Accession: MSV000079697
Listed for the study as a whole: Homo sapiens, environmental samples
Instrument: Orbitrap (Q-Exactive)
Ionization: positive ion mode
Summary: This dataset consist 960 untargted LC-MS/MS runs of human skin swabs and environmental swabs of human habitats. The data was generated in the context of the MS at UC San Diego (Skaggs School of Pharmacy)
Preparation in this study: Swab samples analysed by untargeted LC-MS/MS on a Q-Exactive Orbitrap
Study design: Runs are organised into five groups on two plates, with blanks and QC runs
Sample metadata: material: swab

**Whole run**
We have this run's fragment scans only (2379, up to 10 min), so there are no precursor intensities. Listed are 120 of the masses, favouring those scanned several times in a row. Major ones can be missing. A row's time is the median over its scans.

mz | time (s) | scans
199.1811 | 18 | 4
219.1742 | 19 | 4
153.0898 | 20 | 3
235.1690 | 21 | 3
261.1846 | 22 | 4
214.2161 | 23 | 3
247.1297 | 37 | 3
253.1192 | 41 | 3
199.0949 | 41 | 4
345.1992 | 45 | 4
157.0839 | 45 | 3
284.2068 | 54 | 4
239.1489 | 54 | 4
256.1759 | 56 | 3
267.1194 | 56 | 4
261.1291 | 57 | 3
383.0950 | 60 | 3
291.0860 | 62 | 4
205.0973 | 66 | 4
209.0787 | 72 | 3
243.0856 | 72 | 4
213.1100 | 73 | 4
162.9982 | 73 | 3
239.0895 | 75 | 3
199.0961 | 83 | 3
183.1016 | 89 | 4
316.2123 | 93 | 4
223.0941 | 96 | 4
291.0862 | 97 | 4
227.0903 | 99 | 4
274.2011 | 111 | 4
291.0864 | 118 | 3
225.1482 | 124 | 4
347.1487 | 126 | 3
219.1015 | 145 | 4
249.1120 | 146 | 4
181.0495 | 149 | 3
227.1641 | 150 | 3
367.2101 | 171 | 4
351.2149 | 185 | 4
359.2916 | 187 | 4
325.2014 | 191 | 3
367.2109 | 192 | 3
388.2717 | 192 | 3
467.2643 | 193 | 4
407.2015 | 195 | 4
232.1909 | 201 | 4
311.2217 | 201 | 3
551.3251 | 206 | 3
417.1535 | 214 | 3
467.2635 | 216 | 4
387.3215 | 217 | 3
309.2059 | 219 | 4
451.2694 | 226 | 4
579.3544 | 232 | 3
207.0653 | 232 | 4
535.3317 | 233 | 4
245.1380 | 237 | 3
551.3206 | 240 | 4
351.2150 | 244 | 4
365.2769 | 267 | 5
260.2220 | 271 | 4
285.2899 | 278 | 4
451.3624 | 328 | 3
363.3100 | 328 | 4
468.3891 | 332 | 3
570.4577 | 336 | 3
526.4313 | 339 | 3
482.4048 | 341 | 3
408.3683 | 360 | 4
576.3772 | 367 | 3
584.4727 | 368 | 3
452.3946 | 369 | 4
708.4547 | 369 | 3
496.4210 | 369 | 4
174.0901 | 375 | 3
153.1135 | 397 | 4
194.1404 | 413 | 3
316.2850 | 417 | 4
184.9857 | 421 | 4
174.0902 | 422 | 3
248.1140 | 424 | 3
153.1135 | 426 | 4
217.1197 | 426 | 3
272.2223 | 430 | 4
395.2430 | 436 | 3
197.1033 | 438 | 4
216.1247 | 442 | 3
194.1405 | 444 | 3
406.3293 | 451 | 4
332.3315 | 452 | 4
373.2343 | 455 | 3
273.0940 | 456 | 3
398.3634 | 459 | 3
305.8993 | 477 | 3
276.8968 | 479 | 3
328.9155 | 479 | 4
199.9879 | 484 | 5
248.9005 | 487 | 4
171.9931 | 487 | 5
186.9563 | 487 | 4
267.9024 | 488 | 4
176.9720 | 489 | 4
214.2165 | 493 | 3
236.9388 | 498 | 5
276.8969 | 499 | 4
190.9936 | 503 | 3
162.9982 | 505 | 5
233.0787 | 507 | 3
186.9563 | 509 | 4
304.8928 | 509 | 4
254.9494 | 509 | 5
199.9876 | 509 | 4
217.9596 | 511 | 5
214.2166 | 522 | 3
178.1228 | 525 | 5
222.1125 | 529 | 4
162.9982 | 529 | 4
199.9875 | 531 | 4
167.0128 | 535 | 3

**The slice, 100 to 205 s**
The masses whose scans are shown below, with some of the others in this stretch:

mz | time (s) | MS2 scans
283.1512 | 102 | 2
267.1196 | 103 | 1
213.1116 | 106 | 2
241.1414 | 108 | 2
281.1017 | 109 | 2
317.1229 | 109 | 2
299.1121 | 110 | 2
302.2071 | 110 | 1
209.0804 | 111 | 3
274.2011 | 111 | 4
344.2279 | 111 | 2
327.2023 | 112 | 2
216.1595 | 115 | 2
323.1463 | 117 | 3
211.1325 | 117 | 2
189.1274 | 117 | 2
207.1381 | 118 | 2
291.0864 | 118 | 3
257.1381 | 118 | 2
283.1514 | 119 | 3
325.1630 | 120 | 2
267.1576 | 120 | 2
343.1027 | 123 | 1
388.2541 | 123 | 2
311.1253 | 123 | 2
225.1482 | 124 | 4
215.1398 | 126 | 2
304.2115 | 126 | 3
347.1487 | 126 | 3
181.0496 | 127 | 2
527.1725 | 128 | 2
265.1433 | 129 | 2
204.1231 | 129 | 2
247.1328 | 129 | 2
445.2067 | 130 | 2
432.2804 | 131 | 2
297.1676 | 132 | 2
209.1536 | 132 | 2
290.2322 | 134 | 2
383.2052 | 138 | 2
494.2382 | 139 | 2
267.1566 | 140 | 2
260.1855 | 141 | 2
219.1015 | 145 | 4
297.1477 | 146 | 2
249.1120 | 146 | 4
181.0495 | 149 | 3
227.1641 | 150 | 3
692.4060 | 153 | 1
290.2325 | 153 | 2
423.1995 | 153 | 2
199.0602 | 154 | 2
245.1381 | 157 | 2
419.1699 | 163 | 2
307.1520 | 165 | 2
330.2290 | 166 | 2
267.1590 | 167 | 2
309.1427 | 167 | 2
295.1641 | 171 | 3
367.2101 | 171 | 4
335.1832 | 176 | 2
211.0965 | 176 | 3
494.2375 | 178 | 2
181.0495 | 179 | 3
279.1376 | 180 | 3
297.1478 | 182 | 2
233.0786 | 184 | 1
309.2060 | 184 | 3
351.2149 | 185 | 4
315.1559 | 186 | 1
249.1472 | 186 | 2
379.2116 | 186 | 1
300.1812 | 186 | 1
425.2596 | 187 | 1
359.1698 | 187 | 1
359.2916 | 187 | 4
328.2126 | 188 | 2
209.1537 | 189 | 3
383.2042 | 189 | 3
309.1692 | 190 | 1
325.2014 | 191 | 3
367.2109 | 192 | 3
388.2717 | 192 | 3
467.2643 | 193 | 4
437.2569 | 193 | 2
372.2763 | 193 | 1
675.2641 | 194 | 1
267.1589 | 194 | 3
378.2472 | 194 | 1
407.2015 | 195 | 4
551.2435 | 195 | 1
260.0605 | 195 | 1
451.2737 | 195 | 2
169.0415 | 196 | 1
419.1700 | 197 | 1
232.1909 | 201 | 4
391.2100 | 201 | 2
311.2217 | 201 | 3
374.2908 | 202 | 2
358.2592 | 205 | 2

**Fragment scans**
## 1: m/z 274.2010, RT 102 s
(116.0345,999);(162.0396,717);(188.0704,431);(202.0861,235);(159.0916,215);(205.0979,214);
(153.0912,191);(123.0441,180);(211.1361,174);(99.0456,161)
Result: Ion formula probably C14H28NO4+. A better scan would help confirm this. Much of the strong signal is not assigned to this ion.

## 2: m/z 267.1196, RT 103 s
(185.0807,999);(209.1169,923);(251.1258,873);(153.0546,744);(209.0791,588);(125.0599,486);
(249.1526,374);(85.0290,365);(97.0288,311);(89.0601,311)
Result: Low-mass fragments fit 125.0599 C7H9O2+, 97.0288 C5H5O2+, 89.0601 C4H9O2+, 85.0290 C4H5O2+.

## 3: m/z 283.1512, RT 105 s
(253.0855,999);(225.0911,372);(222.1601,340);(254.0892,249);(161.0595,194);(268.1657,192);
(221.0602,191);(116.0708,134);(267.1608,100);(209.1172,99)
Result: Ion formula probably C13H24NaO5+. A better scan would help confirm this. Much of the strong signal is not assigned to this ion.

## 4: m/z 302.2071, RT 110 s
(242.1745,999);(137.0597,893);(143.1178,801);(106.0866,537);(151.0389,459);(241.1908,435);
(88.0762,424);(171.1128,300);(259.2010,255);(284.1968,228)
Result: Ion C14H28N3O4+, likely [M+H]+ of C14H27N3O4; structure open.

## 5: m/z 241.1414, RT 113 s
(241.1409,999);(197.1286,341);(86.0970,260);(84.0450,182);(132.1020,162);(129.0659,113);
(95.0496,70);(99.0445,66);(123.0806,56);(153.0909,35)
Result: Low-mass fragments fit 132.1020 C6H14NO2+, 86.0970 C5H12N+.

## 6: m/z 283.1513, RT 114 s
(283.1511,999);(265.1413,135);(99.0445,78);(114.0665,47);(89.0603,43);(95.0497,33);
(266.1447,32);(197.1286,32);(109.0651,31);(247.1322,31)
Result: Mass differences fit H2O to 265.1413. Low-mass fragments fit 99.0445 C5H7O2+, 89.0603 C4H9O2+.

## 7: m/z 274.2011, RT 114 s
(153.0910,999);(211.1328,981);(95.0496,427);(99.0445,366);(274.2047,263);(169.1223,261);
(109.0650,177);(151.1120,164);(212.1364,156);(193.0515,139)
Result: Assigned ions: 211.1328 C12H19O3+, 99.0445 C5H7O2+, 95.0496 C6H7O+. Ion C14H28NO4+, likely [M+NH4]+ of C14H24O4; structure open.

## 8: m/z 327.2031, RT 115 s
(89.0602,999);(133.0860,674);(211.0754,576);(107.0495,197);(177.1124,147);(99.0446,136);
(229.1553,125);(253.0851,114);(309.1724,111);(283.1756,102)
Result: [M+H]+ of C14H30O8; best candidate, uncertain: heptaethylene glycol, OCCOCCOCCOCCOCCOCCOCCO.
Structure candidates for C14H30O8 [M+H]+, most likely first: heptaethylene glycol, OCCOCCOCCOCCOCCOCCOCCO 0.64 | other 0.36

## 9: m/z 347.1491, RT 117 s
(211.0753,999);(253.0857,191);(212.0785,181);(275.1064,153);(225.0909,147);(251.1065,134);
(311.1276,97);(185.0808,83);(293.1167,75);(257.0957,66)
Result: Tentatively Oc1ccc2cc1-c1cc(ccc1O)CC(O)C(O)CC(O)C(O)C2 or a related isomer (C19H22O6, [M+H]+).
Structure candidates for C19H22O6 [M+H]+, most likely first: Oc1ccc2cc1-c1cc(ccc1O)CC(O)C(O)CC(O)C(O)C2 0.35 | Oc1ccc2cc1-c1cc(ccc1O)CC(O)C(O)C(O)CC(O)C2 0.11 | other 0.54

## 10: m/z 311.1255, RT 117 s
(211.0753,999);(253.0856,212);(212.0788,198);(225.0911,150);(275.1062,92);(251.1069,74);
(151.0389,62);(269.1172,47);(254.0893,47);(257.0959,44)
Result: Ion formula probably C14H19N2O6+. The call may need more than this one scan. Much of the strong signal is not assigned to this ion.

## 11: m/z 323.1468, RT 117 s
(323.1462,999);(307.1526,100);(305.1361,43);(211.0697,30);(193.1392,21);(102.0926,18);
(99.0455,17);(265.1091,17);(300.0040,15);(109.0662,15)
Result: Mass differences fit H2O to 305.1361. Ion formula probably C15H24NaO6+.

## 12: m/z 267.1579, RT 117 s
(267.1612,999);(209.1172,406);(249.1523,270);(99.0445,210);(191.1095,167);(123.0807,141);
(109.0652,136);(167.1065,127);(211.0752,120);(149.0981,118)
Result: Low-mass fragments fit 123.0807 C8H11O+, 109.0652 C7H9O+, 99.0445 C5H7O2+.

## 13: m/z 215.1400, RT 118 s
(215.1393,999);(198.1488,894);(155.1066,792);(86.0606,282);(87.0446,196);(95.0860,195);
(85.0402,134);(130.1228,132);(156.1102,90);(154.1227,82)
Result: Ion formula probably C10H19N2O3+.

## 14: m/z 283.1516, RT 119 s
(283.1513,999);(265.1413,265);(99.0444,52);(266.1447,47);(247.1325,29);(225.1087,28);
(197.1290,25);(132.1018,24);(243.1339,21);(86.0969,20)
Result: Mass differences fit H2O to 265.1413. Ion C13H24NaO5+, likely [M+Na]+ of C13H24O5; structure open. A better scan would help confirm this.

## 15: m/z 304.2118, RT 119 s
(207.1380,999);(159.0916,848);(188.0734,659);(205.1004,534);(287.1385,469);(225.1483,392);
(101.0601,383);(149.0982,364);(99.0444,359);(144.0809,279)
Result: Ion formula probably C15H30NO5+. A better scan would help confirm this. Much of the strong signal is not assigned to this ion.

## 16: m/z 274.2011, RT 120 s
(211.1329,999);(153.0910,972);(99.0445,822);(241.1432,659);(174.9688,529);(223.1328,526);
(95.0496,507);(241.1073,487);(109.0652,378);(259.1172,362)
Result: Ion C14H28NO4+, likely [M+NH4]+ of C14H24O4; structure open. Much of the strong signal is not assigned to this ion.

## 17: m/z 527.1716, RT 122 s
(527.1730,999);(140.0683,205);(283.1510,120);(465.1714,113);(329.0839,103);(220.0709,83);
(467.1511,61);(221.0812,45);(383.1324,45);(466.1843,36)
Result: Mass differences fit C2H4O2 to 467.1511. Ion C22H32NaO13+, likely [M+Na]+ of C22H32O13; structure open.
Structure candidates for C22H32O13 [M+Na]+, most likely first: COc1cc(CC(O)CO)ccc1OC1OC(COC(=O)CC(C)(O)CC(=O)O)C(O)C(O)C1O (in silico) 0.10 | other 0.90

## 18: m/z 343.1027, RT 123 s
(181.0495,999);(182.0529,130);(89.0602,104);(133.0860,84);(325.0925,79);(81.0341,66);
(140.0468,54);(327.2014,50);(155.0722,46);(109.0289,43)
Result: Mass differences fit C6H10O5 to 181.0495. Peaks explained: 181.0495 C9H9O4+, 133.0860 C6H13O3+, 89.0602 C4H9O2+. Tentatively COc1cc(C(=O)OCC2OC(O)C(O)C(O)C2O)cc(OC)c1O or a related isomer (C15H20O10, [M+H-H2O]+).
Structure candidates for C15H20O10 [M+H-H2O]+, most likely first: COc1cc(C(=O)OCC2OC(O)C(O)C(O)C2O)cc(OC)c1O 0.38 | Benzoic acid + 1O, 2MeO, O-Hex, COc1cc(C(=O)OC2OC(CO)C(O)C(O)C2O)cc(OC)c1O 0.09 | other 0.53

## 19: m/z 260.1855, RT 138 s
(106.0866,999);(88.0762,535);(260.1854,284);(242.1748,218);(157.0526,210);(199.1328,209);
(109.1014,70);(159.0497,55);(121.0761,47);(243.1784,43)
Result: Fragment formulas: 242.1748 C13H24NO3+, 199.1328 C11H19O3+, 106.0866 C4H12NO2+, 88.0762 C4H10NO+. Level 3: related to the [M+H]+ ion of a known compound, O=C(CCCCCCCCCO)N(CCO)CCO, with -CH4 (-16.0313 Da). Likely C13H25NO4, observed as [M+H]+. Treat the relationship as a lead only.

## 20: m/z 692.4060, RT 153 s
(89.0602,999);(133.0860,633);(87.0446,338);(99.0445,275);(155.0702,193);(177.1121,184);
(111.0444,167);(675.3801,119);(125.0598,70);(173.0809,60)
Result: Fragments: 177.1121 C8H17O4+, 155.0702 C8H11O3+, 133.0860 C6H13O3+, 99.0445 C5H7O2+, 89.0602 C4H9O2+, 87.0446 C4H7O2+. Ion C30H62NO16+, likely [M+NH4]+ of C30H58O16; structure open.

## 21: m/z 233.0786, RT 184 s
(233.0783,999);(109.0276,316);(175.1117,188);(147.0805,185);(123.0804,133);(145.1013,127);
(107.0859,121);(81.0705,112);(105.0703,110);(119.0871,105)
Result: Ion formula probably C11H14NaO4+. A better scan would help confirm this.

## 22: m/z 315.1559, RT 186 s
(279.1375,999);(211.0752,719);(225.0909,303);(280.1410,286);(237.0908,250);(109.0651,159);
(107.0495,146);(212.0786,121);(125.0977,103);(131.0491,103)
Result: Ion formula C17H24NaO4+; adduct and structure open. Another ion of the same compound would help confirm this.

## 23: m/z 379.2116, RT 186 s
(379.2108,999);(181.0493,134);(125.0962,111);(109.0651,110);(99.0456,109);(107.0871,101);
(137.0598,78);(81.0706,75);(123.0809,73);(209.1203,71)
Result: Ion C21H31O6+, likely [M+H]+ of C21H30O6; structure open.

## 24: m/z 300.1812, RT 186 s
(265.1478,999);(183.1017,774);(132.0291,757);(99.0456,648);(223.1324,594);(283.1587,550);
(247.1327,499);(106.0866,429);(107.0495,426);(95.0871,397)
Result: Ion formula C15H26NO5+; adduct and structure open.

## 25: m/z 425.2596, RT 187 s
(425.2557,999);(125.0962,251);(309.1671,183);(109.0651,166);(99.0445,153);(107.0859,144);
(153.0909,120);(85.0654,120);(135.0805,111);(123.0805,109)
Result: Low-mass fragments fit 125.0962 C8H13O+, 109.0651 C7H9O+, 107.0859 C8H11+, 99.0445 C5H7O2+, 85.0654 C5H9O+.

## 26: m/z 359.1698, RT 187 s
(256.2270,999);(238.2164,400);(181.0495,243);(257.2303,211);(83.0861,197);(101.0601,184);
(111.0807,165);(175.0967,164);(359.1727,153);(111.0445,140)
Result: Ion formula probably C17H27O8+. A better scan would help confirm this. Much of the strong signal is not assigned to this ion.

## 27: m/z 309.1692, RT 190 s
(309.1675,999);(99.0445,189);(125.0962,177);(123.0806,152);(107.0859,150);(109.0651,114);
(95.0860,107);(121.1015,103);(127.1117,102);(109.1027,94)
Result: Low-mass fragments fit 125.0962 C8H13O+, 123.0806 C8H11O+, 109.0651 C7H9O+, 107.0859 C8H11+, 99.0445 C5H7O2+. Candidate ion formulas, none certain: C17H25O5+ 0.55.

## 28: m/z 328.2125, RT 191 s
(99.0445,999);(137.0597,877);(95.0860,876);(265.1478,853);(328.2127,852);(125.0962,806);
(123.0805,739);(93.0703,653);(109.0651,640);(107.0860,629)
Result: Ion formula probably C17H30NO5+. Another ion of the same compound would help confirm this.

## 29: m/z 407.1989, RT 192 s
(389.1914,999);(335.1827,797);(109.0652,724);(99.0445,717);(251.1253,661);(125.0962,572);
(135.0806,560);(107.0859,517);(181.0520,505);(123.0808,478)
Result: Low-mass fragments fit 135.0806 C9H11O+, 125.0962 C8H13O+, 109.0652 C7H9O+, 107.0859 C8H11+, 99.0445 C5H7O2+.

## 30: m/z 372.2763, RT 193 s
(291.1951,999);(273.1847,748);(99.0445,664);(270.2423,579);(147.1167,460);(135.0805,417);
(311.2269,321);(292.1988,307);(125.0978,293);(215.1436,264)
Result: Ion formula probably C20H38NO5+. A better scan would help confirm this.

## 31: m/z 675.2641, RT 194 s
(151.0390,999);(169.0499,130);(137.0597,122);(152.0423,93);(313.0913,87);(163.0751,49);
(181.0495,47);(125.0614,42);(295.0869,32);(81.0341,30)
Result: Tentatively COc1cc(CC(CO)C(CO)Cc2ccc(OC3OC(COC(=O)c4ccc(O)c(OC)c4)C(O)C(O)C3O)c(OC)c2)ccc1O or a related isomer (C34H42O14, [M+H]+). Likely class: Lignan glycosides.
Structure candidates for C34H42O14 [M+H]+, most likely first: COc1cc(CC(CO)C(CO)Cc2ccc(OC3OC(COC(=O)c4ccc(O)c(OC)c4)C(O)C(O)C3O)c(OC)c2)ccc1O 0.41 | other 0.59

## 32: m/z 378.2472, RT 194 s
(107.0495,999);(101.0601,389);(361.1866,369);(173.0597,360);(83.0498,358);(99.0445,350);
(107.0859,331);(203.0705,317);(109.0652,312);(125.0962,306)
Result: Ion C18H36NO7+, likely [M+NH4]+ of C18H32O7; structure open. A better scan would help confirm this.

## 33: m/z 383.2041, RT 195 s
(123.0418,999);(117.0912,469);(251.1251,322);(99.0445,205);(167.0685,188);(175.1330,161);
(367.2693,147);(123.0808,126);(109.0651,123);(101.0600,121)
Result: Low-mass fragments fit 123.0808 C8H11O+, 117.0912 C6H13O2+, 109.0651 C7H9O+, 101.0600 C5H9O2+, 99.0445 C5H7O2+. Candidate ion formulas, none certain: C18H32NaO7+ 0.14.

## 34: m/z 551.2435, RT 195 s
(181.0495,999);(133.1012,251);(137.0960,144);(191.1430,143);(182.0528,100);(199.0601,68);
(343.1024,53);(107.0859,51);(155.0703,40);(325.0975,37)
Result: Low-mass fragments fit 133.1012 C10H13+, 107.0859 C8H11+. Candidate ion formulas, none certain: C23H39N2O13+ 0.20.

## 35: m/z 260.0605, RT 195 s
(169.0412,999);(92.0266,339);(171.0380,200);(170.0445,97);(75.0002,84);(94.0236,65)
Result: Candidate ion formulas, none certain: C12H16Cl2NO+ 0.16.

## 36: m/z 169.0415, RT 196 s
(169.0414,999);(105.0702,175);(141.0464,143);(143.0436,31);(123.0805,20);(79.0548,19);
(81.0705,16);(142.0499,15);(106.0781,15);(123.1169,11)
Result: Ion C9H10ClO+, likely [M+H]+ of C9H9ClO; structure open. Likely class: Benzene and substituted derivatives.

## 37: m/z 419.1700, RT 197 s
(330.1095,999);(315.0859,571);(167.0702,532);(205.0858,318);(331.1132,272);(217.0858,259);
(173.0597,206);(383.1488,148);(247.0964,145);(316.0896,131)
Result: Mass differences fit 2 H2O to 383.1488. Assigned ions: 315.0859 C17H15O6+, 205.0858 C12H13O3+, 167.0702 C9H11O3+. Likely syringaresinol, COc1cc(C2OCC3C(c4cc(OC)c(O)c(OC)c4)OCC23)cc(OC)c1O or a close isomer (C22H26O8, [M+H]+).
Structure candidates for C22H26O8 [M+H]+, most likely first: syringaresinol, COc1cc(C2OCC3C(c4cc(OC)c(O)c(OC)c4)OCC23)cc(OC)c1O 0.33 | other 0.67

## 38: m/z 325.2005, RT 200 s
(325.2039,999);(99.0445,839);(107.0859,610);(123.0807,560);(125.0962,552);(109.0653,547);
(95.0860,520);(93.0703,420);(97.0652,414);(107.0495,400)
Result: Candidate ion formulas, none certain: C18H29O5+ 0.80. Under C18H29O5+: fragment formulas: 107.0859 C8H11+, 99.0445 C5H7O2+.

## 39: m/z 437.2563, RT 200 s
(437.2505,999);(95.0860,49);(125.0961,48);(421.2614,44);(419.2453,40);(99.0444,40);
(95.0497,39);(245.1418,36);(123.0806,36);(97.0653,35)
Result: Mass differences fit H2O to 419.2453. Low-mass fragments fit 125.0961 C8H13O+, 123.0806 C8H11O+, 99.0444 C5H7O2+, 95.0860 C7H11+, 95.0497 C6H7O+.

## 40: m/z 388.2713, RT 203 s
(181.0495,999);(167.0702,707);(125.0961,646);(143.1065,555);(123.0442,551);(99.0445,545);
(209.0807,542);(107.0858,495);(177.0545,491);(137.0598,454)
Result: Low-mass fragments fit 125.0961 C8H13O+, 123.0442 C7H7O2+, 107.0858 C8H11+, 99.0445 C5H7O2+.

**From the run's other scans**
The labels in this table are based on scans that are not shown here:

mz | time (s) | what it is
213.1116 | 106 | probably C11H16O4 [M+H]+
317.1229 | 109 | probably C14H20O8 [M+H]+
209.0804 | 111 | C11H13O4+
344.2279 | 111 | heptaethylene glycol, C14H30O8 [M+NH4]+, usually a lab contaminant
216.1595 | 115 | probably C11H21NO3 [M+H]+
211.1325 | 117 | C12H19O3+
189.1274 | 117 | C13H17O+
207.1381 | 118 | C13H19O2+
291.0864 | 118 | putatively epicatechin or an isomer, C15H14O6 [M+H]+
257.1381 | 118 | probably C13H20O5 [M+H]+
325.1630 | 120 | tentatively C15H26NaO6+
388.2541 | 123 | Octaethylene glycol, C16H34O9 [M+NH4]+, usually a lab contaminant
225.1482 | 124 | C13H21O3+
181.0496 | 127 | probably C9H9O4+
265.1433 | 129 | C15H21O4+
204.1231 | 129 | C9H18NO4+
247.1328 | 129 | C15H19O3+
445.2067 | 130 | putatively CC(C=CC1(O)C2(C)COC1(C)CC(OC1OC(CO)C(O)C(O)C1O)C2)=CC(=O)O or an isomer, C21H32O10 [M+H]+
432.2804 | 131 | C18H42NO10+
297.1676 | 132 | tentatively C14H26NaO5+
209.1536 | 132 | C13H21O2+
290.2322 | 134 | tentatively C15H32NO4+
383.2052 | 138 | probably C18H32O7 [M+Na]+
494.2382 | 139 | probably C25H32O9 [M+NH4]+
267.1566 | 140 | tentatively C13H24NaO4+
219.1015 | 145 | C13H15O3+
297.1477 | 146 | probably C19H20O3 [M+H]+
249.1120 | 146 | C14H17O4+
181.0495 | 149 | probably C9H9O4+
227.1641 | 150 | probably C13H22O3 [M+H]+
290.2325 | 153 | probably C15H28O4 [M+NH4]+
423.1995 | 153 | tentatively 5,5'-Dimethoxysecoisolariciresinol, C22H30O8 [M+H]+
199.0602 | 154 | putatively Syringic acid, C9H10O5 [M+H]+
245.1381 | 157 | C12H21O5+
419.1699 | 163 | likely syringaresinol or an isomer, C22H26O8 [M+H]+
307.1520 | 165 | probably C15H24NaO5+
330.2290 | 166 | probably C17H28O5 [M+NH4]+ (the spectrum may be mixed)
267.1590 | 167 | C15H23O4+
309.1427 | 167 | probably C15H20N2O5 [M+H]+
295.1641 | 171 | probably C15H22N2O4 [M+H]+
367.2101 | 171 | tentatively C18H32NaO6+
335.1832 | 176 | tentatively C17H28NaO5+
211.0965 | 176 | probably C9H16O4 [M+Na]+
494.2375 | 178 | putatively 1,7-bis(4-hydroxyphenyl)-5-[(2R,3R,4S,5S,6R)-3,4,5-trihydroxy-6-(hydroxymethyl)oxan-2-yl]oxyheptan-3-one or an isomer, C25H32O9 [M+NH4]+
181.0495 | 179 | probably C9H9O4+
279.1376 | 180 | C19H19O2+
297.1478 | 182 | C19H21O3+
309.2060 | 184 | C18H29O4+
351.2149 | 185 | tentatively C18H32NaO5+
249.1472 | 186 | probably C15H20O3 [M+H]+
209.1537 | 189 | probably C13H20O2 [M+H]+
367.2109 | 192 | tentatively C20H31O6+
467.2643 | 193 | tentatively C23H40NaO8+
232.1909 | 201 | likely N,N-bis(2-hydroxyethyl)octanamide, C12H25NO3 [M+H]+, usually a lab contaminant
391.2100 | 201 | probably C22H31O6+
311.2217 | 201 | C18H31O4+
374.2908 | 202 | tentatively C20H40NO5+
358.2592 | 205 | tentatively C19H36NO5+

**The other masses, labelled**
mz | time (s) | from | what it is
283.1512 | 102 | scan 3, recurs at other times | tentatively C13H24NaO5+ (the spectrum may be mixed) (perhaps background, or a peak's tail)
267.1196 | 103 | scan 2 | unlabelled
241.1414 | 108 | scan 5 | unlabelled
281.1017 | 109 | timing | probably [M+H-2H2O]+ of the molecule that gives 317.1229 (C14H20O8)
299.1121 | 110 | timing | probably [M+H-H2O]+ of the molecule that gives 317.1229 (C14H20O8)
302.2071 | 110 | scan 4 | probably C14H27N3O4 [M+H]+
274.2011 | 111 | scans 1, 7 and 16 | probably C14H24O4 [M+NH4]+
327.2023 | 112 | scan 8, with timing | probably [M+H]+ of the molecule that gives 344.2279 (heptaethylene glycol), usually a lab contaminant
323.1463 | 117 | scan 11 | tentatively C15H24NaO6+
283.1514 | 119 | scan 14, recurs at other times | probably C13H24O5 [M+Na]+ (perhaps background, or a peak's tail)
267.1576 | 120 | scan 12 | unlabelled
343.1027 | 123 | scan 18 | tentatively COc1cc(C(=O)OCC2OC(O)C(O)C(O)C2O)cc(OC)c1O or an isomer, C15H20O10 [M+H-H2O]+
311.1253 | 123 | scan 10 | tentatively C14H19N2O6+ (the spectrum may be mixed)
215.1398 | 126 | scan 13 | tentatively C10H19N2O3+
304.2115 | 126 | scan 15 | tentatively C15H30NO5+ (the spectrum may be mixed)
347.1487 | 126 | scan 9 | tentatively Oc1ccc2cc1-c1cc(ccc1O)CC(O)C(O)CC(O)C(O)C2 or an isomer, C19H22O6 [M+H]+
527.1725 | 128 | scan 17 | probably C22H32O13 [M+Na]+
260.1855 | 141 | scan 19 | probably C13H25NO4 [M+H]+
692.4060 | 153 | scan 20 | probably C30H58O16 [M+NH4]+, in a PEG-type series, so probably a contaminant
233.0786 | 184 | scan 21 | tentatively C11H14NaO4+
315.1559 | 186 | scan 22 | probably C17H24NaO4+
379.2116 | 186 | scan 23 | probably C21H30O6 [M+H]+
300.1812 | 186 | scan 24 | C15H26NO5+
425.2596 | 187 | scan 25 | unlabelled
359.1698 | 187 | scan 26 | tentatively C17H27O8+ (the spectrum may be mixed)
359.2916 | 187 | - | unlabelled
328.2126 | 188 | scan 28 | tentatively C17H30NO5+
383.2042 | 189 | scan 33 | unlabelled
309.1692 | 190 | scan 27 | unlabelled
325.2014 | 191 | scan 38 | unlabelled
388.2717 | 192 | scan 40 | unlabelled
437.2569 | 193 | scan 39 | unlabelled
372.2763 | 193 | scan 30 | tentatively C20H38NO5+
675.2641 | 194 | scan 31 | tentatively COc1cc(CC(CO)C(CO)Cc2ccc(OC3OC(COC(=O)c4ccc(O)c(OC)c4)C(O)C(O)C3O)c(OC)c2)ccc1O or an isomer, C34H42O14 [M+H]+
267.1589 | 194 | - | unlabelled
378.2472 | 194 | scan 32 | probably C18H32O7 [M+NH4]+
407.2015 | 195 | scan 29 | unlabelled
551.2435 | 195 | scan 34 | unlabelled
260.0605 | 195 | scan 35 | unlabelled
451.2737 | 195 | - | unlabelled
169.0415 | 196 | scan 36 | probably C9H9ClO [M+H]+
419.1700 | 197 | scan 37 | likely syringaresinol or an isomer, C22H26O8 [M+H]+

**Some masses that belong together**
- At 109 s, 3 masses probably come from one molecule, C14H20O8: 317.1229 [M+H]+, 299.1121 [M+H-H2O]+ and 281.1017 [M+H-2H2O]+.
- At 111 s, 2 masses probably come from one molecule, heptaethylene glycol (C14H30O8), usually a lab contaminant: 344.2279 [M+NH4]+ and 327.2023 [M+H]+.